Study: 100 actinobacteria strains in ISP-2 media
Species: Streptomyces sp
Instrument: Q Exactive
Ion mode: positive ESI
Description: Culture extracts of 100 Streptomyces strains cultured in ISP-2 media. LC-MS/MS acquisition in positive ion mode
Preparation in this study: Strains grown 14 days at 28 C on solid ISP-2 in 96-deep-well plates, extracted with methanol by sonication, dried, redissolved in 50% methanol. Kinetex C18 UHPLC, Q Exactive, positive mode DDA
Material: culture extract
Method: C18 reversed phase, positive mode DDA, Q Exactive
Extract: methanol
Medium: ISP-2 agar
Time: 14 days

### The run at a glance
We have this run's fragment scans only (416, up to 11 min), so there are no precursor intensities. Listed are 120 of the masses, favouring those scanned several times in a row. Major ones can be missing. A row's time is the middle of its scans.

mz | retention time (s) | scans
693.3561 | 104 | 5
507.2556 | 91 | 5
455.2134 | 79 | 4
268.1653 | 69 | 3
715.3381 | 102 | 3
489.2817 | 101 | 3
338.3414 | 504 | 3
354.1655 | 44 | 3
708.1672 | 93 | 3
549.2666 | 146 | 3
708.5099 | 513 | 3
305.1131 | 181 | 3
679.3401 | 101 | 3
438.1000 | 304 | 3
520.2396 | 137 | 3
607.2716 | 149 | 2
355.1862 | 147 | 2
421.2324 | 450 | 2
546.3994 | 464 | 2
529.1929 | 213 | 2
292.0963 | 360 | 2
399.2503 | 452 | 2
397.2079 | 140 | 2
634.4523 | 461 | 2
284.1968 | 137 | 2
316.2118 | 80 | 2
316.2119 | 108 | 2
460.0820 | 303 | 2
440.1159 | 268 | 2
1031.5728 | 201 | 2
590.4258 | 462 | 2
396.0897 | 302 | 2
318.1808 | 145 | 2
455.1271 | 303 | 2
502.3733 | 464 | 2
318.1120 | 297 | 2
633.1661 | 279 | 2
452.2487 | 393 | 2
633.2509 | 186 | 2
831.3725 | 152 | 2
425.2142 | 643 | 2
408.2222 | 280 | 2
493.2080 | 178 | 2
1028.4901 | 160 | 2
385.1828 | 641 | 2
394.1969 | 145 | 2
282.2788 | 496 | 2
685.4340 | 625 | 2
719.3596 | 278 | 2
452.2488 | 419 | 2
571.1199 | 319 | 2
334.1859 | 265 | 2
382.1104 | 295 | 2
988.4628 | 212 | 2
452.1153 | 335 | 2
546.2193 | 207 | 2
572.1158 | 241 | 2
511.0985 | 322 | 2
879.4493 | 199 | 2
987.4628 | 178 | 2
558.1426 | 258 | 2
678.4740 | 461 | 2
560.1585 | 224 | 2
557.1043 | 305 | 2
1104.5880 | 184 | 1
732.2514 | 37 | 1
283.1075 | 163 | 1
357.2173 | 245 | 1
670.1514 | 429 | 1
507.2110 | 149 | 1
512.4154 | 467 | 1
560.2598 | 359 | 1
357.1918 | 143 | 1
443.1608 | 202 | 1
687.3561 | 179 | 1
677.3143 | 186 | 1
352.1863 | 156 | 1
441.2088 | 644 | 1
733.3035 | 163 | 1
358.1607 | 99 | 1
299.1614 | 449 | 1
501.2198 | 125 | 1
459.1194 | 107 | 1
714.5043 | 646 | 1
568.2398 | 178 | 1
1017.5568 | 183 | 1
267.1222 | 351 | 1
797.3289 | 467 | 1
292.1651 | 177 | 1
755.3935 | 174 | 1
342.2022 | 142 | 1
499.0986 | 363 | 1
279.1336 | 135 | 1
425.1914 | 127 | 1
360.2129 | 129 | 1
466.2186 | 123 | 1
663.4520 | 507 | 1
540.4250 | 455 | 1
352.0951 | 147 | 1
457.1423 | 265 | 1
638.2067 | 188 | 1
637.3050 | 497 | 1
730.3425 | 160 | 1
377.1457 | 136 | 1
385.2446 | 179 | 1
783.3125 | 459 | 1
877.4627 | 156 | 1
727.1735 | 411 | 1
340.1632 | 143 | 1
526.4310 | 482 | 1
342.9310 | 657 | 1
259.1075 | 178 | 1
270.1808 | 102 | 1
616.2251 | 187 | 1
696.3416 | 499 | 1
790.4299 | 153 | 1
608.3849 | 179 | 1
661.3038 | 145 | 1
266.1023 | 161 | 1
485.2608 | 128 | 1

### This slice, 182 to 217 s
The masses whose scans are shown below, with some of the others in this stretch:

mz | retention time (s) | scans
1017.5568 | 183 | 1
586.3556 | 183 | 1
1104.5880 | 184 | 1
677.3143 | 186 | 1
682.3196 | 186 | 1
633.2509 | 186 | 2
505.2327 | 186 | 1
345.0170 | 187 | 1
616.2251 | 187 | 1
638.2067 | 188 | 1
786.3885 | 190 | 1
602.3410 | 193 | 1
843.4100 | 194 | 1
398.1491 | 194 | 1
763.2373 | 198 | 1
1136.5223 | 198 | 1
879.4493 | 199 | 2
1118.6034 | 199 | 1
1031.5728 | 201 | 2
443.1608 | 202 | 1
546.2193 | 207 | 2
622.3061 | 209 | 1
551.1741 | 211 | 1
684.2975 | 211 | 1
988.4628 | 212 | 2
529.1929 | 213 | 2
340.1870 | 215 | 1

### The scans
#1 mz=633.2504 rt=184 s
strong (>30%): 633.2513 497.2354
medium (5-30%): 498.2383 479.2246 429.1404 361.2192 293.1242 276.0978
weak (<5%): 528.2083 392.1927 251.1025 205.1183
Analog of Mirubactin (N=C(N)NCCCC(NC(=O)c1cccc(O)c1O)C(=O)NC(CCCN(C=O)OC(=O)c1cccc(O)c1O)C(=O)O); mass difference +28.0313, +C2H4. That gives C28H36N6O11 ([M+H]+). The link is tentative.
Peak assignments: m/z 633.2513 C28H37N6O11+ (precursor) | m/z 497.2354 C21H33N6O8+ | m/z 361.2192 C14H29N6O5+ | m/z 276.0978 C13H14N3O4+ | m/z 251.1025 C12H15N2O4+ | m/z 205.1183 C8H17N2O4+

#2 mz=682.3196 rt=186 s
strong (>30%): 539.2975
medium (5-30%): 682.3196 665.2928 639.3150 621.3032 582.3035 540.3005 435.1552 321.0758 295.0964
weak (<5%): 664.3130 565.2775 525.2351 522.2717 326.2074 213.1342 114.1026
Ion formula probably C33H44N7O9+. A better scan would help confirm this. Estimated probability 0.68.
Peak assignments: m/z 682.3196 C33H44N7O9+ (precursor) | m/z 665.2928 C33H41N6O9+ | m/z 639.3150 C32H43N6O8+ | m/z 621.3032 C32H41N6O7+ | m/z 582.3035 C29H40N7O6+ | m/z 435.1552 C24H23N2O6+

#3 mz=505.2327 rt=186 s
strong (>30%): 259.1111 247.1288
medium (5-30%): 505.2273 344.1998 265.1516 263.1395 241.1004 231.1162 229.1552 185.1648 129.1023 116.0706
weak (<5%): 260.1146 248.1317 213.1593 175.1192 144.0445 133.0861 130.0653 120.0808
Formula candidates: C29H33N2O6+ 0.54. Top candidate: [M+H]+ of C29H32N2O6. Under C29H33N2O6+: fragment formulas: 344.1998 C24H26NO+, 263.1395 C14H19N2O3+, 259.1111 C19H15O+, 247.1288 C10H19N2O5+, 241.1004 C19H13+, 231.1162 C18H15+, 229.1552 C11H21N2O3+, 213.1593 C11H21N2O2+, 185.1648 C10H21N2O+, 129.1023 C6H13N2O+, 120.0808 C8H10N+, 116.0706 C5H10NO2+.

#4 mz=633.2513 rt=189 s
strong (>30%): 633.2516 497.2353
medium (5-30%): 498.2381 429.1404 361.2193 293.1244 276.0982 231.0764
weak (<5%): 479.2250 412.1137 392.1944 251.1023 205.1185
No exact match. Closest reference: Mirubactin, N=C(N)NCCCC(NC(=O)c1cccc(O)c1O)C(=O)NC(CCCN(C=O)OC(=O)c1cccc(O)c1O)C(=O)O ([M+H]+ 605.2202), shifted by +28.0313 (+C2H4). Ion C28H37N6O11+, neutral C28H36N6O11. Treat the relationship as a lead only.
Peak assignments: m/z 633.2516 C28H37N6O11+ (precursor) | m/z 497.2353 C21H33N6O8+ | m/z 412.1137 C20H18N3O7+ | m/z 361.2193 C14H29N6O5+ | m/z 276.0982 C13H14N3O4+ | m/z 251.1023 C12H15N2O4+

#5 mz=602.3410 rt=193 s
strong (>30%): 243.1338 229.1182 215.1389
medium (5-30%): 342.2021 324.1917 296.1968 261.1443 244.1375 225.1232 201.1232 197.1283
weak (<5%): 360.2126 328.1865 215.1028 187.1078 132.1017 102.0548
Likely formula C27H47N5O10 ([M+H]+, ion C27H48N5O10+). Estimated probability 0.98.
Peak assignments: m/z 360.2126 C16H30N3O6+ | m/z 342.2021 C16H28N3O5+ | m/z 324.1917 C16H26N3O4+ | m/z 296.1968 C15H26N3O3+ | m/z 261.1443 C11H21N2O5+ | m/z 243.1338 C11H19N2O4+ | m/z 229.1182 C10H17N2O4+ | m/z 225.1232 C11H17N2O3+ | m/z 215.1389 C10H19N2O3+ | m/z 201.1232 C9H17N2O3+ | m/z 197.1283 C10H17N2O2+ | m/z 102.0548 C4H8NO2+

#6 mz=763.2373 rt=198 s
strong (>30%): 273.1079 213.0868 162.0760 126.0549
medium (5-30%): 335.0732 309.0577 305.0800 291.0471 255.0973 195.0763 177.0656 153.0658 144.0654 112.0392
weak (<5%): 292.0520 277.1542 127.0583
By mass alone: 144.0654 C6H10NO3+, 112.0392 C5H6NO2+.

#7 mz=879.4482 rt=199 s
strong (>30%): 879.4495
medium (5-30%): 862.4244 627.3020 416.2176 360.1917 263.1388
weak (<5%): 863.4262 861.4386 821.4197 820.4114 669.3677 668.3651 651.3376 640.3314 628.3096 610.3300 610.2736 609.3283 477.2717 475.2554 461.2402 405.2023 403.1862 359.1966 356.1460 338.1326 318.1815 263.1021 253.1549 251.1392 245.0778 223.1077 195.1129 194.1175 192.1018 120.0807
Mass differences fit NH3 to 862.4244. By mass alone: 120.0807 C8H10N+.

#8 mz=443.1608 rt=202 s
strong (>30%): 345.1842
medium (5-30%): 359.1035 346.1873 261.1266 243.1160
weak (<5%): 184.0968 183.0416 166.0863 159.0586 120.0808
Likely formula C16H31N2O8PS ([M+H]+, ion C16H32N2O8PS+). Estimated probability 0.93. Likely class: Carboxylic acids and derivatives.
Peak assignments: m/z 359.1035 C11H24N2O7PS+ | m/z 345.1842 C16H29N2O4S+ | m/z 261.1266 C11H21N2O3S+ | m/z 243.1160 C11H19N2O2S+ | m/z 184.0968 C9H14NO3+ | m/z 166.0863 C9H12NO2+ | m/z 159.0586 C6H11N2OS+
Possible structures for C16H31N2O8PS [M+H]+ (probability): CCCCC(=O)SCCNC(=O)CCNC(=O)C(O)C(C)(C)COP(=O)(O)O (in silico) 13% | CC(C)CC(=O)SCCNC(=O)CCNC(=O)C(O)C(C)(C)COP(=O)(O)O (in silico) 6% | not listed 81%

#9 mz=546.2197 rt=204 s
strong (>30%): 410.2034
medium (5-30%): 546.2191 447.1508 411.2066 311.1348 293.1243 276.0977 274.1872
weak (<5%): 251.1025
Likely formula C25H31N5O9 ([M+H]+, ion C25H32N5O9+). Estimated probability 0.98. Likely class: Carboxylic acids and derivatives.
Peak assignments: m/z 546.2191 C25H32N5O9+ (precursor) | m/z 447.1508 C20H23N4O8+ | m/z 410.2034 C18H28N5O6+ | m/z 276.0977 C13H14N3O4+ | m/z 274.1872 C11H24N5O3+
Possible structures for C25H31N5O9 [M+H]+ (probability): CC(C)C(NC(=O)C(CCCNC(=N)NC(=O)c1cccc(O)c1O)NC(=O)c1cccc(O)c1O)C(=O)O (in silico) 16% | not listed 84%

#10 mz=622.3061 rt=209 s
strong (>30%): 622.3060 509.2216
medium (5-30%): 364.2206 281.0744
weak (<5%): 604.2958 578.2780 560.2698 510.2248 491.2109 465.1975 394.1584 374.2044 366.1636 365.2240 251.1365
Ion formula probably C27H45N5NaO10+. Estimated probability 0.68.
Peak assignments: m/z 622.3060 C27H45N5NaO10+ (precursor) | m/z 604.2958 C27H43N5NaO9+ | m/z 578.2780 C25H41N5NaO9+ | m/z 491.2109 C21H32N4NaO8+ | m/z 251.1365 C11H20N2NaO3+

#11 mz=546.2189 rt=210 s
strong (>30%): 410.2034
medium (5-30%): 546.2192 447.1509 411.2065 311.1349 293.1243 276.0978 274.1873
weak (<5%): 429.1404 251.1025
Likely formula C25H31N5O9 ([M+H]+, ion C25H32N5O9+). Estimated probability 0.98. Likely class: Carboxylic acids and derivatives.
Peak assignments: m/z 546.2192 C25H32N5O9+ (precursor) | m/z 447.1509 C20H23N4O8+ | m/z 410.2034 C18H28N5O6+ | m/z 276.0978 C13H14N3O4+ | m/z 274.1873 C11H24N5O3+
Possible structures for C25H31N5O9 [M+H]+ (probability): CC(C)C(NC(=O)C(CCCNC(=N)NC(=O)c1cccc(O)c1O)NC(=O)c1cccc(O)c1O)C(=O)O (in silico) 16% | not listed 84%

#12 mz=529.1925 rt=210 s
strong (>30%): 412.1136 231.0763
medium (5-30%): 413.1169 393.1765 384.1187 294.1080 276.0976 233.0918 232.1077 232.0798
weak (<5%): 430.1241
Composition C25H29N4O9+; not identified further. This ion alone may not settle the call. Estimated probability 0.96.
Peak assignments: m/z 412.1136 C20H18N3O7+ | m/z 393.1765 C18H25N4O6+ | m/z 384.1187 C19H18N3O6+ | m/z 294.1080 C13H16N3O5+ | m/z 276.0976 C13H14N3O4+ | m/z 233.0918 C12H13N2O3+ | m/z 232.1077 C12H14N3O2+ | m/z 231.0763 C12H11N2O3+

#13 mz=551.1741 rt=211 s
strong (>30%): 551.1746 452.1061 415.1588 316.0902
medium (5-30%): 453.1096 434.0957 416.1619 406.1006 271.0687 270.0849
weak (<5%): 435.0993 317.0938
Composition C25H28N4NaO9+; not identified further. This ion alone may not settle the call. Estimated probability 0.96.
Peak assignments: m/z 551.1746 C25H28N4NaO9+ (precursor) | m/z 452.1061 C20H19N3NaO8+ | m/z 434.0957 C20H17N3NaO7+ | m/z 415.1588 C18H24N4NaO6+ | m/z 406.1006 C19H17N3NaO6+ | m/z 316.0902 C13H15N3NaO5+ | m/z 270.0849 C12H13N3NaO3+

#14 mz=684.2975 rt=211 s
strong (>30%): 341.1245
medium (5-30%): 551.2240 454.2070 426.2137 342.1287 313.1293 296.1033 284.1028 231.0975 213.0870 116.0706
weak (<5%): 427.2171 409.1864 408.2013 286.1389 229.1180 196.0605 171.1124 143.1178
Likely formula C32H41N7O10 ([M+H]+, ion C32H42N7O10+). Estimated probability 1.00.
Peak assignments: m/z 551.2240 C27H31N6O7+ | m/z 296.1033 C16H14N3O3+ | m/z 284.1028 C15H14N3O3+ | m/z 231.0975 C9H15N2O5+ | m/z 229.1180 C10H17N2O4+ | m/z 213.0870 C9H13N2O4+ | m/z 116.0706 C5H10NO2+

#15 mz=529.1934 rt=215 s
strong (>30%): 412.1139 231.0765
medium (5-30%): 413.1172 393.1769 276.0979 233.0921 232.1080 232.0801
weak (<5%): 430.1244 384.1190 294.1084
Ion formula probably C25H29N4O9+. This ion alone may not settle the call. Estimated probability 0.58.
Peak assignments: m/z 412.1139 C20H18N3O7+ | m/z 393.1769 C18H25N4O6+ | m/z 384.1190 C19H18N3O6+ | m/z 294.1084 C13H16N3O5+ | m/z 276.0979 C13H14N3O4+ | m/z 233.0921 C12H13N2O3+ | m/z 232.1080 C12H14N3O2+ | m/z 231.0765 C12H11N2O3+

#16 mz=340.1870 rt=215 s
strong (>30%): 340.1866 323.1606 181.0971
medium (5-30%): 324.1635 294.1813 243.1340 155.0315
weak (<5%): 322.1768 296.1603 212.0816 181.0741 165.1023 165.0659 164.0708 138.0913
Likely formula C16H25N3O5 ([M+H]+, ion C16H26N3O5+). Estimated probability 0.71.
Peak assignments: m/z 340.1866 C16H26N3O5+ (precursor) | m/z 323.1606 C16H23N2O5+ | m/z 296.1603 C14H22N3O4+ | m/z 294.1813 C15H24N3O3+ | m/z 243.1340 C11H19N2O4+ | m/z 181.0971 C9H13N2O2+ | m/z 165.0659 C8H9N2O2+ | m/z 138.0913 C8H12NO+

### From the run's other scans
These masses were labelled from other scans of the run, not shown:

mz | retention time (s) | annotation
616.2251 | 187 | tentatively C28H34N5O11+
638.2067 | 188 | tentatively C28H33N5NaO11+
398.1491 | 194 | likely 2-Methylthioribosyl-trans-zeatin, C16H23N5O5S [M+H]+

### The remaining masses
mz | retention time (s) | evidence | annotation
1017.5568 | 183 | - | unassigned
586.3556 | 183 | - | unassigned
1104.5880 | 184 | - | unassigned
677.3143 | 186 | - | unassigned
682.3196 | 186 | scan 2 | tentatively C33H44N7O9+
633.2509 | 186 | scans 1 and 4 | probably C28H36N6O11 [M+H]+
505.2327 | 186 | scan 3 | unassigned
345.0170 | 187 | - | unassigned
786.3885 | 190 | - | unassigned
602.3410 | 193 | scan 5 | probably C27H47N5O10 [M+H]+
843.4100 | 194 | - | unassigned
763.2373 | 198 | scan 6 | unassigned
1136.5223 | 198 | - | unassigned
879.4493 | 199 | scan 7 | unassigned
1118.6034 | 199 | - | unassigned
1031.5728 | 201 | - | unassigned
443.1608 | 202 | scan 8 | probably C16H31N2O8PS [M+H]+
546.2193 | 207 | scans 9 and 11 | probably C25H31N5O9 [M+H]+
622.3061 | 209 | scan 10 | tentatively C27H45N5NaO10+
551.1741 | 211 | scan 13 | probably C25H28N4NaO9+
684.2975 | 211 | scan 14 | probably C32H41N7O10 [M+H]+
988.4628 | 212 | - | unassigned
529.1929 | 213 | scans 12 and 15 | probably C25H29N4O9+
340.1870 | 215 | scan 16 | probably C16H25N3O5 [M+H]+